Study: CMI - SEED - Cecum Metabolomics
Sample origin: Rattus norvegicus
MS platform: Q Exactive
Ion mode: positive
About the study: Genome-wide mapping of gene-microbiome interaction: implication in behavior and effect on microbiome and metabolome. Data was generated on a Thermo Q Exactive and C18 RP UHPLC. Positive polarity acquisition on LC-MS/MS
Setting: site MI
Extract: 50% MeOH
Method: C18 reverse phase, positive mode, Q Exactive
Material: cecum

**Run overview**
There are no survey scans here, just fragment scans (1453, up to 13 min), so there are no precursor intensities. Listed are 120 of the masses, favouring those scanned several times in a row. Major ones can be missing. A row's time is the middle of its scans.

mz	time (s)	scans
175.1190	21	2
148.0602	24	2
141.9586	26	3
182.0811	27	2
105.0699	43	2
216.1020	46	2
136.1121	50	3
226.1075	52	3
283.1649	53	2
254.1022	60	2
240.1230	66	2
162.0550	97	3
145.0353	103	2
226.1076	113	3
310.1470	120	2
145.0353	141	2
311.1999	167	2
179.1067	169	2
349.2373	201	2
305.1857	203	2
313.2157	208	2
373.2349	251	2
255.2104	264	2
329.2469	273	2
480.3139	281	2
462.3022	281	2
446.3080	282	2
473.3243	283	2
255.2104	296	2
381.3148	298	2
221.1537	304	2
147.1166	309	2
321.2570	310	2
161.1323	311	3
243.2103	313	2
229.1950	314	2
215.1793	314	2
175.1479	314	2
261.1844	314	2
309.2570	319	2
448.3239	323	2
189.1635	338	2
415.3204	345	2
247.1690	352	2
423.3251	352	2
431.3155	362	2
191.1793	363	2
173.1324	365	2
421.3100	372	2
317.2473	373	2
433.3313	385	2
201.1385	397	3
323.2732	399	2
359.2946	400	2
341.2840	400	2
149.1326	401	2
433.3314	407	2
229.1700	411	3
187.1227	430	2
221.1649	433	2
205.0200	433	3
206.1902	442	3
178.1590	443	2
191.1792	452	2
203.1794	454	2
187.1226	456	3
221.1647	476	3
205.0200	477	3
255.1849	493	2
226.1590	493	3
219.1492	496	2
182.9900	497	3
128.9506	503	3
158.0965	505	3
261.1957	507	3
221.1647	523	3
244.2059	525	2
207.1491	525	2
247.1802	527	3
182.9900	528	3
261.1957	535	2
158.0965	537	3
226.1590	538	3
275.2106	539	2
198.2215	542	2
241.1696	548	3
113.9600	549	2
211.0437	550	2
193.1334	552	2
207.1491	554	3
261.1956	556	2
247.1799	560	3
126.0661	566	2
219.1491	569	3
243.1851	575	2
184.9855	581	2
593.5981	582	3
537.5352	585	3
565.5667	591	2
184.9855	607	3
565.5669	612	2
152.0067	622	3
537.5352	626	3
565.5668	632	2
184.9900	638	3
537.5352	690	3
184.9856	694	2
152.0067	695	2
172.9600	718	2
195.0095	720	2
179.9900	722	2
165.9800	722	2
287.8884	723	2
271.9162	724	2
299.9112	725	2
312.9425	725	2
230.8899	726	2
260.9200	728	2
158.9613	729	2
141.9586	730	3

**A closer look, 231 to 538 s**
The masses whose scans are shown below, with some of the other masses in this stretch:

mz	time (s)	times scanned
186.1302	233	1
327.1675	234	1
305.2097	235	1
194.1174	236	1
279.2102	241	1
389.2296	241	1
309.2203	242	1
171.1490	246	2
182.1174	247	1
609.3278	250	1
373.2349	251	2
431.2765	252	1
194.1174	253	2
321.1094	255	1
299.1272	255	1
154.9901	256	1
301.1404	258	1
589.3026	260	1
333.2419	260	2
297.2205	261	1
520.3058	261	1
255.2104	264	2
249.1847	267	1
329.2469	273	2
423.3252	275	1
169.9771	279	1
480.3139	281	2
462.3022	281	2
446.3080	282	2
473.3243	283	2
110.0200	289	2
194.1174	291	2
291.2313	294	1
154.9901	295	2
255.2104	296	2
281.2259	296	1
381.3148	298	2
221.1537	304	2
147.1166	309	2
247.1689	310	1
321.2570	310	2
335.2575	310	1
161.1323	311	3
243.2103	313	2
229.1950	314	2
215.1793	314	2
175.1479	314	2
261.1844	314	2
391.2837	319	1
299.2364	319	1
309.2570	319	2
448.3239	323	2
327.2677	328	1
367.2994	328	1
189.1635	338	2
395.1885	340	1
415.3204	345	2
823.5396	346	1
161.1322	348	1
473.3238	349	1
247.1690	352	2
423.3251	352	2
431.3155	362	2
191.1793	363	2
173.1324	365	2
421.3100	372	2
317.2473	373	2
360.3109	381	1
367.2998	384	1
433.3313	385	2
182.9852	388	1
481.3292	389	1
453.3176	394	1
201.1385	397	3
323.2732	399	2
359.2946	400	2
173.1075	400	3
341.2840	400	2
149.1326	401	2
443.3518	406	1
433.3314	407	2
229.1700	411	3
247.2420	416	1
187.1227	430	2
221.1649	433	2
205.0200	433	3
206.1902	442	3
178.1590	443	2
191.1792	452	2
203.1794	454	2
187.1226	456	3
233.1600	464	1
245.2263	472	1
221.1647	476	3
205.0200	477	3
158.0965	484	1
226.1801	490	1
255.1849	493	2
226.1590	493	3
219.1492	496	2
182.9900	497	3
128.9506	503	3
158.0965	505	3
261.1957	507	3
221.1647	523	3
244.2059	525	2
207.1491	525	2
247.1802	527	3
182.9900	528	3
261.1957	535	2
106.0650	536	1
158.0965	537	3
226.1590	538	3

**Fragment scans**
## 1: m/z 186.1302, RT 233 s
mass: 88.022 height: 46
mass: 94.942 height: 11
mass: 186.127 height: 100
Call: C10H20NS+; most likely C10H19NS as [M+H]+. No structure assigned. A better scan would help confirm this. (p = 0.80).
Peak formulas, by exact mass:
  88.022 = C3H6NS+ loss of C7H14
Structure candidates for C10H19NS [M+H]+, most likely first:
  0.04 2-(2-methylhexan-2-yl)-4,5-dihydro-1,3-thiazole, CCCCC(C)(C)C1=NCCS1
  0.04 2-(2,2-dimethylpentyl)-4,5-dihydro-1,3-thiazole, CCCC(C)(C)CC1=NCCS1
  0.03 4-hex-1-enylthiomorpholine, CCCCC=CN1CCSCC1
  0.89 none of these

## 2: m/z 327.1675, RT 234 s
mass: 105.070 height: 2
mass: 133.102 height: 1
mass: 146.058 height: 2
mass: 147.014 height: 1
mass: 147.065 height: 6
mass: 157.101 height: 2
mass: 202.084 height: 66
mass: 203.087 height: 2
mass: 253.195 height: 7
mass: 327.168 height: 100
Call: Best ion formula, uncertain: C17H24N2NaO3+. (p = 0.69).
Peak formulas, by exact mass:
  202.084 = C10H13NNaO2+
  327.168 = C17H24N2NaO3+ (precursor)

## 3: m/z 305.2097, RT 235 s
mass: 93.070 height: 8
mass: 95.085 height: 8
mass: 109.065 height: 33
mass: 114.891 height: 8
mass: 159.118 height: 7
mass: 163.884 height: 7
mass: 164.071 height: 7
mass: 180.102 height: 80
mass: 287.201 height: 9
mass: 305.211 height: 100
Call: Best ion formula, uncertain: C19H29O3+. A better scan would help confirm this.

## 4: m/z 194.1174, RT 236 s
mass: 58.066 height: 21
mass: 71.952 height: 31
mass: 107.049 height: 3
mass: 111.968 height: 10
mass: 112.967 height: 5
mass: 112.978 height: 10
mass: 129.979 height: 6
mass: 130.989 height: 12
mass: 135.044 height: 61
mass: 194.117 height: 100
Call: C11H16NO2+; most likely C11H16NO2 as [M]+. No structure assigned. (p = 0.81).
Peak formulas, by exact mass:
  58.066 = C3H8N+
  107.049 = C7H7O+ loss of C4H9NO
  135.044 = C8H7O2+ loss of C3H9N
  194.117 = C11H16NO2+ (precursor)
Structure candidates for C11H16NO2 [M]+, most likely first:
  0.48 (4-carboxyphenyl)methyl-trimethylazanium, C[N+](C)(C)Cc1ccc(C(=O)O)cc1
  0.03 (3-carboxyphenyl)methyl-trimethylazanium, C[N+](C)(C)Cc1cccc(C(=O)O)c1
  0.49 none of these

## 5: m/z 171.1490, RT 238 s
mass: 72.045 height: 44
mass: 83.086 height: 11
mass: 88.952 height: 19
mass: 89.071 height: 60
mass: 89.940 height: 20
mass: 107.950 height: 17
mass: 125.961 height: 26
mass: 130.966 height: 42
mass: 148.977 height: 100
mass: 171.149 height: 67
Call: Best ion formula, uncertain: C9H19N2O+. Some main peaks are unassigned, so the spectrum may be mixed.

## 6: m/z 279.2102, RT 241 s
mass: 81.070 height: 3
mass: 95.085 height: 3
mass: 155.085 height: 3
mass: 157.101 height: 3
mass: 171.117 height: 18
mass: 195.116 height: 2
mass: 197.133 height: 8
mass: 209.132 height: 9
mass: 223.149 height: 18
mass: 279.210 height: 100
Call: Best ion formula, uncertain: C21H27+. (p = 0.64).
Peak formulas, by exact mass:
  81.070 = C6H9+
  95.085 = C7H11+
  155.085 = C12H11+
  157.101 = C12H13+
  171.117 = C13H15+
  195.116 = C15H15+ loss of C6H12
  197.133 = C15H17+ loss of C6H10
  209.132 = C16H17+ loss of C5H10
  223.149 = C17H19+ loss of C4H8
  279.210 = C21H27+ (precursor)

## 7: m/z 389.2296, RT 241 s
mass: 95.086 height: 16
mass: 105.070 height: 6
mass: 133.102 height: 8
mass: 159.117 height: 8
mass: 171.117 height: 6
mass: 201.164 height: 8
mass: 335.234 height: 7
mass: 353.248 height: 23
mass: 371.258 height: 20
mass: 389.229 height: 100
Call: Best ion formula, uncertain: C21H34NaO5+. (p = 0.55).
Peak formulas, by exact mass:
  95.086 = C7H11+
  105.070 = C8H9+
  133.102 = C10H13+
  159.117 = C12H15+
  171.117 = C13H15+
  201.164 = C15H21+
  389.229 = C21H34NaO5+ (precursor)

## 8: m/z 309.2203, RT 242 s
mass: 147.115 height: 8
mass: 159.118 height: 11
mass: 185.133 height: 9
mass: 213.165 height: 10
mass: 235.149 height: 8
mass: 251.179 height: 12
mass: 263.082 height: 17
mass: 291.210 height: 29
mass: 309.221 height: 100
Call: Best ion formula, uncertain: C22H29O+. (p = 0.78).
Peak formulas, by exact mass:
  159.118 = C12H15+
  185.133 = C14H17+
  213.165 = C16H21+ loss of C6H8O
  235.149 = C18H19+ loss of C4H10O
  251.179 = C19H23+ loss of C3H6O
  291.210 = C22H27+ loss of H2O
  309.221 = C22H29O+ (precursor)

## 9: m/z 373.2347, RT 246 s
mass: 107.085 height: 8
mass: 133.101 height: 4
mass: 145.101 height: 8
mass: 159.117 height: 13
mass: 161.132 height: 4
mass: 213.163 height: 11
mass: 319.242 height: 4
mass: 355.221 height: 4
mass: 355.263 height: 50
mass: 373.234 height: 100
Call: Best ion formula, uncertain: C21H34NaO4+.

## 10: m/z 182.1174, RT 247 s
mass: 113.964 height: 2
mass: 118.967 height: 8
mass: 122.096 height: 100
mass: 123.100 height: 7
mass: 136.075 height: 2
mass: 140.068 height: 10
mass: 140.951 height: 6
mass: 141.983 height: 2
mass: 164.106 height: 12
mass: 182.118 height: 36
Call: C10H16NO2+; most likely C10H15NO2 as [M+H]+. No structure assigned. A better scan would help confirm this. (p = 0.91).
Peak formulas, by exact mass:
  122.096 = C8H12N+ loss of C2H4O2
  164.106 = C10H14NO+ loss of H2O
  182.118 = C10H16NO2+ (precursor)

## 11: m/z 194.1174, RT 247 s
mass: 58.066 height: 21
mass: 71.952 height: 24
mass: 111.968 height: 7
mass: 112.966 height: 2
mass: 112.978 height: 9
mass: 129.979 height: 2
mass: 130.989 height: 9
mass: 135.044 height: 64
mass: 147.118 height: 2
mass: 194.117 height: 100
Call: C11H16NO2+; most likely C11H16NO2 as [M]+. No structure assigned. (p = 0.81).
Peak formulas, by exact mass:
  58.066 = C3H8N+
  135.044 = C8H7O2+ loss of C3H9N
  194.117 = C11H16NO2+ (precursor)
Structure candidates for C11H16NO2 [M]+, most likely first:
  0.48 (4-carboxyphenyl)methyl-trimethylazanium, C[N+](C)(C)Cc1ccc(C(=O)O)cc1
  0.03 (3-carboxyphenyl)methyl-trimethylazanium, C[N+](C)(C)Cc1cccc(C(=O)O)c1
  0.49 none of these

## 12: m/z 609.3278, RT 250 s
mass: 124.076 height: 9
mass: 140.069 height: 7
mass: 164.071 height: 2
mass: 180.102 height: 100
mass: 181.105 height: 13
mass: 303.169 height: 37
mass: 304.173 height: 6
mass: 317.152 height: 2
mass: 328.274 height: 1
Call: Best ion formula, uncertain: C33H45N4O7+. (p = 0.87). Class: Tetrapyrroles and derivatives.
Peak formulas, by exact mass:
  124.076 = C7H10NO+
  180.102 = C10H14NO2+
  303.169 = C17H23N2O3+

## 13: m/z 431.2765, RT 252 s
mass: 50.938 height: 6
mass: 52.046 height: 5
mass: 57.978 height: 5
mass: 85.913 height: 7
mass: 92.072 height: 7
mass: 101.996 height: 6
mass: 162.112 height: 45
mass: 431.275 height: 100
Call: Best ion formula, uncertain: C24H40NaO5+. A better scan would help confirm this.

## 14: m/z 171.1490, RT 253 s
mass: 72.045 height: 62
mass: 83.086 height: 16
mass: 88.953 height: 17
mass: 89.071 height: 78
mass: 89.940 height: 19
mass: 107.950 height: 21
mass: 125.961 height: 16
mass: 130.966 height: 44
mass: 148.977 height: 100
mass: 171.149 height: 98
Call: Best ion formula, uncertain: C9H19N2O+.

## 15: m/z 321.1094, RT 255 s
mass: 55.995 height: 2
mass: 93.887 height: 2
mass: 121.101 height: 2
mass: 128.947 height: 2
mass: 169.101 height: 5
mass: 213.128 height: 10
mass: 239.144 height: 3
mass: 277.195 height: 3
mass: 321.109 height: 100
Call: Likely Enterolactone, O=C1OCC(Cc2cccc(O)c2)C1Cc1cccc(O)c1 (C18H18O4, [M+Na]+). (p = 0.85). Class: Furanoid lignans. This ion alone may not settle the call.
Peak formulas, by exact mass:
  121.101 = C9H13+
  169.101 = C13H13+
  213.128 = C15H17O+
  321.109 = C18H18NaO4+ (precursor)

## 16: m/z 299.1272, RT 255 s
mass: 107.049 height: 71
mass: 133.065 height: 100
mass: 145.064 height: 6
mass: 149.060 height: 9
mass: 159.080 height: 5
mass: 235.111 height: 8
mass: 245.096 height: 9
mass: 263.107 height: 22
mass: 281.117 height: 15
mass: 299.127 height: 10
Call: Elutes with scan 15, and together they fit one molecule, C18H18O4, as [M+Na]+ there and [M+H]+ here. Enterolactone, C18H18O4, [M+H]+, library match (level 2). SMILES c1(CC2C(=O)OCC2Cc2cccc(O)c2)cccc(O)c1. Compound class: Furanoid lignans.
Peak formulas, by exact mass:
  107.049 = C7H7O+ (*Cc1cccc(O)c1)
  133.065 = C9H9O+
  145.064 = C10H9O+
  149.060 = C9H9O2+
  159.080 = C11H11O+
  235.111 = C17H15O+ loss of CH2O2 + H2O
  245.096 = C18H13O+ loss of 3 H2O
  263.107 = C18H15O2+ loss of 2 H2O
  281.117 = C18H17O3+ loss of H2O
  299.127 = C18H19O4+ (precursor)

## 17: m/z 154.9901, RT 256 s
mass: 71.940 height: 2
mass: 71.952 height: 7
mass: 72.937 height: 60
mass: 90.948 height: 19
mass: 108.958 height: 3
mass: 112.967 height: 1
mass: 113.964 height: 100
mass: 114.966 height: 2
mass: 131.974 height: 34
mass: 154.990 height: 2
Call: Likely inorganic or metal-containing ion. (p = 0.80)

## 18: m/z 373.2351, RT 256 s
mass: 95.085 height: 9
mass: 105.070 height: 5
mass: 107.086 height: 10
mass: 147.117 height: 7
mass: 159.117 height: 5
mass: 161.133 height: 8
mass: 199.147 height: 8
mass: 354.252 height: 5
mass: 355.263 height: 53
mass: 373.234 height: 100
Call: Best ion formula, uncertain: C21H34NaO4+.

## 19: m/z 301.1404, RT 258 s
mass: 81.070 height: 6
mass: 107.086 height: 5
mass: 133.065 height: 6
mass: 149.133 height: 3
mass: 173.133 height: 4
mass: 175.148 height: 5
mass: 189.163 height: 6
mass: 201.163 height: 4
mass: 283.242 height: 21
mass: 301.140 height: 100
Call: Best ion formula, uncertain: C16H22NaO4+. A better scan would help confirm this. (p = 0.73).
Peak formulas, by exact mass:
  81.070 = C6H9+
  107.086 = C8H11+
  133.065 = C9H9O+
  149.133 = C11H17+
  173.133 = C13H17+
  175.148 = C13H19+
  189.163 = C14H21+
  301.140 = C16H22NaO4+ (precursor)

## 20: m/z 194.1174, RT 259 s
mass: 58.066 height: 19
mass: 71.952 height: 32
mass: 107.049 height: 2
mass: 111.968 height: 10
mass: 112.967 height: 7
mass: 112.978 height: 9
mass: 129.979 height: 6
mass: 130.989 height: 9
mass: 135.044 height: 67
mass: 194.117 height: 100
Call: C11H16NO2+; most likely C11H16NO2 as [M]+. No structure assigned. (p = 0.81).
Peak formulas, by exact mass:
  58.066 = C3H8N+
  135.044 = C8H7O2+ loss of C3H9N
  194.117 = C11H16NO2+ (precursor)
Structure candidates for C11H16NO2 [M]+, most likely first:
  0.48 (4-carboxyphenyl)methyl-trimethylazanium, C[N+](C)(C)Cc1ccc(C(=O)O)cc1
  0.03 (3-carboxyphenyl)methyl-trimethylazanium, C[N+](C)(C)Cc1cccc(C(=O)O)c1
  0.49 none of these

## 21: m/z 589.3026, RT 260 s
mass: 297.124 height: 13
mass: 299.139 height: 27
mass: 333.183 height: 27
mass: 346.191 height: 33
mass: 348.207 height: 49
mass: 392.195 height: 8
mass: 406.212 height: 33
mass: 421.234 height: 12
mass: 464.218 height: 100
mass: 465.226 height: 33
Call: C33H41N4O6+; most likely C33H40N4O6 as [M+H]+. No structure assigned. (p = 0.82). Class: Tetrapyrroles and derivatives.
Peak formulas, by exact mass:
  297.124 = C17H17N2O3+
  299.139 = C17H19N2O3+
  333.183 = C21H23N3O+•
  346.191 = C22H24N3O+
  348.207 = C22H26N3O+
  392.195 = C23H26N3O3+
  406.212 = C24H28N3O3+
  421.234 = C22H33N2O6+
  464.218 = C26H30N3O5+
Structure candidates for C33H40N4O6 [M+H]+, most likely first:
  0.10 CC=C1C(=CC2=NC(=Cc3[nH]c(CC4NC(=O)C(CC)=C4C)c(C)c3CCC(=O)O)C(CCC(=O)O)=C2C)NC(=O)C1C (in silico)
  0.90 none of these

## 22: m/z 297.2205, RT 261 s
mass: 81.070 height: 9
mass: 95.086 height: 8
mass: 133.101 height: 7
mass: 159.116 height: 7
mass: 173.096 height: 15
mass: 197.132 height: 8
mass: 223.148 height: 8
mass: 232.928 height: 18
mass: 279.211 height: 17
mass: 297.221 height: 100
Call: Best ion formula, uncertain: C21H29O+. (p = 0.83).
Peak formulas, by exact mass:
  81.070 = C6H9+
  95.086 = C7H11+
  133.101 = C10H13+
  159.116 = C12H15+
  173.096 = C12H13O+
  197.132 = C15H17+
  223.148 = C17H19+ loss of C4H10O
  279.211 = C21H27+ loss of H2O
  297.221 = C21H29O+ (precursor)
Structure candidates, most likely first:
  0.22 CC(=O)C1CCC2C3=CC=C4C=CCCC4(C)C3CCC12C as [M+H]+
  0.22 7-Dehydropregnenolone, CC(=O)C1CCC2C3=CC=C4CC(O)CCC4(C)C3CCC12C as [M+H-H2O]+
  0.05 Alfaxalone, CC(=O)C1CCC2C3CCC4CC(O)CCC4(C)C3C(=O)CC12C as [M+H-2H2O]+
  0.04 C#CC1=CCC2C3CC=C4CC(O)CCC4(C)C3CC(C)C12 as [M+H]+
  0.47 none of these

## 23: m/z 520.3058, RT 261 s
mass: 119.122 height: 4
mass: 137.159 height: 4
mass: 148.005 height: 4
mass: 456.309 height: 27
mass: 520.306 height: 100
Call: Best ion formula, uncertain: C27H47NNaO5S+. (p = 0.79).
Peak formulas, by exact mass:
  148.005 = C2H7NNaO3S+
  456.309 = C26H43NNaO4+ loss of CH4OS
  520.306 = C27H47NNaO5S+ (precursor)
Structure candidates for C27H47NO5S [M+Na]+, most likely first:
  0.12 CC1CCC2(C)C(C1)CC(O)C1C2CCC2(C)C(C(C)CCC(=O)NCCS(=O)(=O)O)CCC12
  0.07 CC(CCCC(=O)NCCS(=O)(=O)O)C1CCC2C3CCC4CC(O)CCC4(C)C3CCC12C (in silico)
  0.05 CC(CCC(=O)NCCS(=O)(=O)O)C1CCC2C3CC(C)C4CC(O)CCC4(C)C3CCC12C
  0.04 CC(CCC(=O)NCCS(=O)(=O)O)C1CCC2C1(C)CCC1C3(C)CCCCC3CC(O)C12C
  0.72 none of these

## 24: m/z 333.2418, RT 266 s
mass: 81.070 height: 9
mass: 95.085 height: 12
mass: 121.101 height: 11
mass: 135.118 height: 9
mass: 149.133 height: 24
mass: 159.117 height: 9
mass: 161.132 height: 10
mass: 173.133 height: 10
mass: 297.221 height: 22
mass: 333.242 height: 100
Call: Best ion formula, uncertain: C21H33O3+. (p = 0.80).
Peak formulas, by exact mass:
  81.070 = C6H9+
  95.085 = C7H11+
  121.101 = C9H13+
  135.118 = C10H15+
  149.133 = C11H17+
  159.117 = C12H15+
  161.132 = C12H17+
  173.133 = C13H17+
  297.221 = C21H29O+ loss of 2 H2O
  333.242 = C21H33O3+ (precursor)
Structure candidates, most likely first:
  0.10 5beta-dihydrodeoxycorticosterone, CC12CCC(=O)CC1CCC1C2CCC2(C)C(C(=O)CO)CCC12 as [M+H]+
  0.07 Alfaxalone, CC(=O)C1CCC2C3CCC4CC(O)CCC4(C)C3C(=O)CC12C as [M+H]+
  0.04 Beta-Cortol, CC12CCC(O)CC1CCC1C2C(O)CC2(C)C1CCC2(O)C(O)CO as [M+H-2H2O]+
  0.79 none of these

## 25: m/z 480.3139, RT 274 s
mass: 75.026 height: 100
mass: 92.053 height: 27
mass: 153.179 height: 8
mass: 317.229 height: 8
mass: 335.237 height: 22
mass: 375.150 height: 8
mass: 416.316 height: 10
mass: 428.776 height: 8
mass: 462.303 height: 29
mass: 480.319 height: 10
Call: [M+H]+ of C27H45NO4S; a weak lead is CSCCNC(=O)CCC(C)C1CCC2C3C(=O)CC4CC(O)CCC4(C)C3CC(O)C12C or something close to it. (p = 0.52). Class: Steroids and steroid derivatives.
Peak formulas, by exact mass:
  75.026 = C3H7S+
  92.053 = C3H10NS+
  317.229 = C21H33S+
  335.237 = C24H31O+
  416.316 = C26H42NO3+ loss of CH4OS
  462.303 = C27H44NO3S+ loss of H2O
  480.319 = C27H46NO4S+ (precursor)
Structure candidates for C27H45NO4S [M+H]+, most likely first:
  0.32 CSCCNC(=O)CCC(C)C1CCC2C3C(=O)CC4CC(O)CCC4(C)C3CC(O)C12C
  0.68 none of these

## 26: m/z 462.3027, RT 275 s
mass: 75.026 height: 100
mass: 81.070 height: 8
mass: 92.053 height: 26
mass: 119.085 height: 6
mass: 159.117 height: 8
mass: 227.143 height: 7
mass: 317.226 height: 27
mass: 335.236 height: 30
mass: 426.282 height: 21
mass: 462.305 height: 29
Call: Elutes with scan 25, and together they fit one molecule, C27H45NO4S, as [M+H]+ there and [M+H-H2O]+ here. [M+H-H2O]+ of C27H45NO4S; best candidate, uncertain: CSCCNC(=O)CCC(C)C1CCC2C3C(=O)CC4CC(O)CCC4(C)C3CC(O)C12C. (p = 0.55).
Peak formulas, by exact mass:
  75.026 = C3H7S+
  81.070 = C6H9+
  92.053 = C3H10NS+
  119.085 = C9H11+
  159.117 = C12H15+
  227.143 = C16H19O+
  317.226 = C24H29+
  335.236 = C24H31O+
  426.282 = C27H40NOS+ loss of 2 H2O
  462.305 = C27H44NO3S+ (precursor)
Structure candidates for C27H45NO4S [M+H-H2O]+, most likely first:
  0.55 CSCCNC(=O)CCC(C)C1CCC2C3C(=O)CC4CC(O)CCC4(C)C3CC(O)C12C
  0.45 none of these

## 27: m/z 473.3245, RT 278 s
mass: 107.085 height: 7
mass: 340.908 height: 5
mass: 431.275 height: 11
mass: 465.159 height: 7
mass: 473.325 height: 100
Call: Ion formula C29H45O5+; adduct and structure open. A better scan would help confirm this.

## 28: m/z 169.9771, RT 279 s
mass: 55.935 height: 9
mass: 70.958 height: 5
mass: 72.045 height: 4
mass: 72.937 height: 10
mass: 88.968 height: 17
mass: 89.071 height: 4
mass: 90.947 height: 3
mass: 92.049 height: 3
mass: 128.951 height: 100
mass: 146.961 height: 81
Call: Likely inorganic or metal-containing ion. (p = 0.80)

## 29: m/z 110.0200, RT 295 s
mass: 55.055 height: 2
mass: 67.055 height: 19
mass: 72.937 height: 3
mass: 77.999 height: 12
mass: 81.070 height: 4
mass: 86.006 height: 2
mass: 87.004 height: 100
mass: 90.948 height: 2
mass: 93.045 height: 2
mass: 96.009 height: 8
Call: Likely inorganic or metal-containing ion. A better scan would help confirm this. (p = 0.90)

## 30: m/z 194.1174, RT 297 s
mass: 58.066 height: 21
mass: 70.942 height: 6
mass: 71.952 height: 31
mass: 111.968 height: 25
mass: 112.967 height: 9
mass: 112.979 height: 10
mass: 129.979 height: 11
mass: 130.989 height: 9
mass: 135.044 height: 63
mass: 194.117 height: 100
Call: C11H16NO2+; most likely C11H16NO2 as [M]+. No structure assigned.

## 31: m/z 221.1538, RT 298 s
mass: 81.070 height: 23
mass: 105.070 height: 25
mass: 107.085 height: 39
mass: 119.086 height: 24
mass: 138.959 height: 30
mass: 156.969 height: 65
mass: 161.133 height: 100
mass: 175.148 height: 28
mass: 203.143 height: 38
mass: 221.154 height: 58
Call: C14H21O2+; most likely C14H20O2 as [M+H]+. No structure assigned. (p = 0.90).
Peak formulas, by exact mass:
  81.070 = C6H9+
  105.070 = C8H9+
  107.085 = C8H11+
  119.086 = C9H11+
  161.133 = C12H17+ loss of C2H4O2
  175.148 = C13H19+ loss of CH2O2
  203.143 = C14H19O+ loss of H2O
  221.154 = C14H21O2+ (precursor)
Structure candidates for C14H20O2 [M+H]+, most likely first:
  0.10 C=C1CCCC2(C)CC3OC(=O)CC3CC12
  0.90 none of these

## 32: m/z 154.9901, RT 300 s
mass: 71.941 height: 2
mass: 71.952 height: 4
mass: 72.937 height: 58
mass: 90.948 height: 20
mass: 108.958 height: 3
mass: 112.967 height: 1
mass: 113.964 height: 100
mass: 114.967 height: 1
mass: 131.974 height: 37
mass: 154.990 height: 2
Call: Likely inorganic or metal-containing ion. (p = 0.80)

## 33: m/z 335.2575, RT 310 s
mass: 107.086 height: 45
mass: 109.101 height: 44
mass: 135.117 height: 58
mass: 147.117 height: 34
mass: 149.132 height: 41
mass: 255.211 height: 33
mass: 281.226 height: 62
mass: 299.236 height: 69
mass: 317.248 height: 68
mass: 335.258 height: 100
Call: [M+H]+ of C21H34O3; a weak lead is 11-Keto-pregnanediol, CC(O)C1CCC2C3CCC4CC(O)CCC4(C)C3C(=O)CC12C or something close to it. (p = 0.63). Class: Steroids and steroid derivatives.
Peak formulas, by exact mass:
  107.086 = C8H11+
  109.101 = C8H13+
  135.117 = C10H15+
  147.117 = C11H15+
  149.132 = C11H17+
  255.211 = C19H27+
  281.226 = C21H29+ loss of 3 H2O
  299.236 = C21H31O+ loss of 2 H2O
  317.248 = C21H33O2+ loss of H2O
  335.258 = C21H35O3+ (precursor)
Structure candidates for C21H34O3 [M+H]+, most likely first:
  0.11 11-Keto-pregnanediol, CC(O)C1CCC2C3CCC4CC(O)CCC4(C)C3C(=O)CC12C
  0.89 none of these

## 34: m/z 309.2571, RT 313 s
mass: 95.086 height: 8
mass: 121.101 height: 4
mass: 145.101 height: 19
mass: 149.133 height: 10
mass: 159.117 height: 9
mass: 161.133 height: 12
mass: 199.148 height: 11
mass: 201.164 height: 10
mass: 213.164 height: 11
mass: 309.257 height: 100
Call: Ion formula C23H33+; adduct and structure open. A better scan would help confirm this. (p = 0.95).
Peak formulas, by exact mass:
  95.086 = C7H11+
  121.101 = C9H13+
  145.101 = C11H13+
  149.133 = C11H17+
  159.117 = C12H15+
  161.133 = C12H17+
  199.148 = C15H19+
  201.164 = C15H21+
  213.164 = C16H21+ loss of C7H12
  309.257 = C23H33+ (precursor)

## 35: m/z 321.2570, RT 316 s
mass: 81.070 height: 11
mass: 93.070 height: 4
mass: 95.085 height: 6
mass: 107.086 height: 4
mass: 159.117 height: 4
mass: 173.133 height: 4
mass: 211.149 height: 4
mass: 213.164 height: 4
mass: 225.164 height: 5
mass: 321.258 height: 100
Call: Best ion formula, uncertain: C24H33+. (p = 0.87).
Peak formulas, by exact mass:
  81.070 = C6H9+
  93.070 = C7H9+
  95.085 = C7H11+
  107.086 = C8H11+
  159.117 = C12H15+
  173.133 = C13H17+
  213.164 = C16H21+
  225.164 = C17H21+ loss of C7H12
  321.258 = C24H33+ (precursor)

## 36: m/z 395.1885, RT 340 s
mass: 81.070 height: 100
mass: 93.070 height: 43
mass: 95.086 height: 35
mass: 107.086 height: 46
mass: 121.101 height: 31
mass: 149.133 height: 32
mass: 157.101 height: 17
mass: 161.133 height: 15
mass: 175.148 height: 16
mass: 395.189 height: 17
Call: Ranked ion formulas (unconfirmed): C24H28ClN2O+, score 0.62. If right, neutral C24H27ClN2O, [M+H]+. Under C24H28ClN2O+: peaks explained: 175.148 C13H19+, 161.133 C12H17+, 157.101 C12H13+, 149.133 C11H17+, 121.101 C9H13+, 107.086 C8H11+, 95.086 C7H11+, 93.070 C7H9+, 81.070 C6H9+. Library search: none.

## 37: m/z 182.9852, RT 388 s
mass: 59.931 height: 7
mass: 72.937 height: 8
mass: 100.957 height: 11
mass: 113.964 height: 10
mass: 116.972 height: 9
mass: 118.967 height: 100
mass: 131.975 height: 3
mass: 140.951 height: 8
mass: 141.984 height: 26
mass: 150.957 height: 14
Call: Likely inorganic or metal-containing ion. (p = 0.80)

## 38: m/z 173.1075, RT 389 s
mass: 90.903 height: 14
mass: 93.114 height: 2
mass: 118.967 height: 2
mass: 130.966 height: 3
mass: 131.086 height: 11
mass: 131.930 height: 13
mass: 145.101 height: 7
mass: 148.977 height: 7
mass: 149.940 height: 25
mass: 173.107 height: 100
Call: Likely inorganic or metal-containing ion. A better scan would help confirm this. (p = 0.78)

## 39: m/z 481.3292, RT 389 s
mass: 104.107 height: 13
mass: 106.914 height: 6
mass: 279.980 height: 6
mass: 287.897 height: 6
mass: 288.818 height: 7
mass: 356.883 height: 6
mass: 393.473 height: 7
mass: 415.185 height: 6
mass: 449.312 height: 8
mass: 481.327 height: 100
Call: Best ion formula, uncertain: C29H46NaO4+. This ion alone may not settle the call.

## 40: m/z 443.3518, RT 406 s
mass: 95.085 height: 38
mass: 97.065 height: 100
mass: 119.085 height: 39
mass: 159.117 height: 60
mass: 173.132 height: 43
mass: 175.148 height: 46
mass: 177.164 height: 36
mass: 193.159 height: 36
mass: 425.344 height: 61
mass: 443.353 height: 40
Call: C29H47O3+; most likely C29H46O3 as [M+H]+. No structure assigned. (p = 0.81).
Peak formulas, by exact mass:
  95.085 = C7H11+
  97.065 = C6H9O+
  119.085 = C9H11+
  159.117 = C12H15+
  173.132 = C13H17+
  175.148 = C13H19+
  177.164 = C13H21+
  193.159 = C13H21O+
  443.353 = C29H47O3+ (precursor)

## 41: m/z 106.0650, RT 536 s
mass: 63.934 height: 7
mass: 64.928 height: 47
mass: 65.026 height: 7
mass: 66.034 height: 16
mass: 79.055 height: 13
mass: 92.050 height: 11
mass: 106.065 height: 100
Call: Ion formula C7H8N+; adduct and structure open.

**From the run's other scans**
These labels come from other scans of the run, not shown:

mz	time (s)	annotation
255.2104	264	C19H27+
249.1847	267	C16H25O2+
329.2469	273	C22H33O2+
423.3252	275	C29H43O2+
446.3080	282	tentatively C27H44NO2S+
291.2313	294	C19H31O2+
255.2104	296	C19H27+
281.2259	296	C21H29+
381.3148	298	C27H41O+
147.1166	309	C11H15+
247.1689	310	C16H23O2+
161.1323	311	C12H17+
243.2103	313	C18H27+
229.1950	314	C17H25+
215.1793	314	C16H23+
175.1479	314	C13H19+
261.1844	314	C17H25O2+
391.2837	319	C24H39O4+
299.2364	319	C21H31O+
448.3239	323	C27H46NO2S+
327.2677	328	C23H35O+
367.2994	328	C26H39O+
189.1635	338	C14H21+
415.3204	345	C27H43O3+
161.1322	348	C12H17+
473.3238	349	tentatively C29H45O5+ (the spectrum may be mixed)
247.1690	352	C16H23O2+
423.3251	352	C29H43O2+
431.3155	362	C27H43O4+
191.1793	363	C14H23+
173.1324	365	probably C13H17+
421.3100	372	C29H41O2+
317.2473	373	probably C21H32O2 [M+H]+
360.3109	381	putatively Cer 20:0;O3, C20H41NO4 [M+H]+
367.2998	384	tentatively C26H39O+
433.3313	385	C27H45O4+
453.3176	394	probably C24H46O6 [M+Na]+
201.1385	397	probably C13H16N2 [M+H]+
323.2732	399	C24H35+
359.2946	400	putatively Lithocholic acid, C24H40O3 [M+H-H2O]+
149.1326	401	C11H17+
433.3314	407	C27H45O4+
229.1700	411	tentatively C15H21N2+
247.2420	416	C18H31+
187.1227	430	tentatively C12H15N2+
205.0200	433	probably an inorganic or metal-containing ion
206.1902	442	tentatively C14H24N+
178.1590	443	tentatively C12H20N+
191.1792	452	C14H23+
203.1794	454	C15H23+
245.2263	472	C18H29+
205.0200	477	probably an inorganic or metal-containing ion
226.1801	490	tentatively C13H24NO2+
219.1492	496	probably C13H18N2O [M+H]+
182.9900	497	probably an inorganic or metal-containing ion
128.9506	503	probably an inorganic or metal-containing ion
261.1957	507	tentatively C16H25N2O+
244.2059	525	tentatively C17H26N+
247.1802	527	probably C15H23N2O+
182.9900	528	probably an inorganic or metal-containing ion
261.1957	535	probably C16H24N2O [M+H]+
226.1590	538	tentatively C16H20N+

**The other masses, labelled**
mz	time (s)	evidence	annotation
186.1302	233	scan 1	probably C10H19NS [M+H]+
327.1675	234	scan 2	tentatively C17H24N2NaO3+
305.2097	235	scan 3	tentatively C19H29O3+
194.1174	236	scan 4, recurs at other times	probably C11H16NO2 [M]+ (perhaps background, or a peak's tail)
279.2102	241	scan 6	tentatively C21H27+
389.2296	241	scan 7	tentatively C21H34NaO5+
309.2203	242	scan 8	tentatively C22H29O+
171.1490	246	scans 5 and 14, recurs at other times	tentatively C9H19N2O+ (the spectrum may be mixed) (perhaps background, or a peak's tail)
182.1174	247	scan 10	probably C10H15NO2 [M+H]+
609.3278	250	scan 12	tentatively C33H45N4O7+
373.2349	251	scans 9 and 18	tentatively C21H34NaO4+
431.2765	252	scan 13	tentatively C24H40NaO5+
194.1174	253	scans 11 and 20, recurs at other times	probably C11H16NO2 [M]+ (perhaps background, or a peak's tail)
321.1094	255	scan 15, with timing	probably [M+Na]+ of the molecule that gives 299.1272 (putatively Enterolactone)
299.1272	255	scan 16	putatively Enterolactone, C18H18O4 [M+H]+
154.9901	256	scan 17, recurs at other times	probably an inorganic or metal-containing ion (perhaps background, or a peak's tail)
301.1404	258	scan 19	tentatively C16H22NaO4+
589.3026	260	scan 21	probably C33H40N4O6 [M+H]+
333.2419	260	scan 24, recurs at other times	tentatively C21H33O3+ (perhaps background, or a peak's tail)
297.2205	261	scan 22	tentatively C21H29O+
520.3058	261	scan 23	tentatively C27H47NNaO5S+
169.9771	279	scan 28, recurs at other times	probably an inorganic or metal-containing ion (perhaps background, or a peak's tail)
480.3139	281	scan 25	tentatively CSCCNC(=O)CCC(C)C1CCC2C3C(=O)CC4CC(O)CCC4(C)C3CC(O)C12C or an isomer, C27H45NO4S [M+H]+
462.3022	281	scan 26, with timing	probably [M+H-H2O]+ of the molecule that gives 480.3139 (C27H45NO4S)
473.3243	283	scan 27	probably C29H45O5+
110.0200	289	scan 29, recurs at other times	probably an inorganic or metal-containing ion (perhaps background, or a peak's tail)
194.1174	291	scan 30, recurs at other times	probably C11H16NO2 [M]+ (perhaps background, or a peak's tail)
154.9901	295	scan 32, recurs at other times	probably an inorganic or metal-containing ion (perhaps background, or a peak's tail)
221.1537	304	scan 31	probably C14H20O2 [M+H]+
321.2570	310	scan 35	tentatively C24H33+
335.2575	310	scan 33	tentatively 11-Keto-pregnanediol or an isomer, C21H34O3 [M+H]+
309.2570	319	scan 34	probably C23H33+
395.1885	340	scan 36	unknown
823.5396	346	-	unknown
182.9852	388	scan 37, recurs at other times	probably an inorganic or metal-containing ion (perhaps background, or a peak's tail)
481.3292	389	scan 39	tentatively C29H46NaO4+
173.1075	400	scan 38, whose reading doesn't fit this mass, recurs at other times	unknown (perhaps background, or a peak's tail)
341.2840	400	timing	probably [M+H-2H2O]+ of the molecule that gives 359.2946 (putatively Lithocholic acid)
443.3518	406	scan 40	probably C29H46O3 [M+H]+
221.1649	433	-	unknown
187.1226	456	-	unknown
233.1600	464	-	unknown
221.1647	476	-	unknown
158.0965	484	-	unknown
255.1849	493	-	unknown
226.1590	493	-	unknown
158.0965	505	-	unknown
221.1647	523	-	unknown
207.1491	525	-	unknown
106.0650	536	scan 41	probably C7H8N+
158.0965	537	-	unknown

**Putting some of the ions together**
- At 255 s, 2 masses probably come from one molecule, putatively Enterolactone (C18H18O4): 299.1272 [M+H]+ and 321.1094 [M+Na]+.
- At 281 s, 2 masses probably come from one molecule, tentatively CSCCNC(=O)CCC(C)C1CCC2C3C(=O)CC4CC(O)CCC4(C)C3CC(O)C12C or an isomer (C27H45NO4S): 480.3139 [M+H]+ and 462.3022 [M+H-H2O]+.
- At 400 s, 2 masses probably come from one molecule, putatively Lithocholic acid (C24H40O3): 359.2946 [M+H-H2O]+ and 341.2840 [M+H-2H2O]+.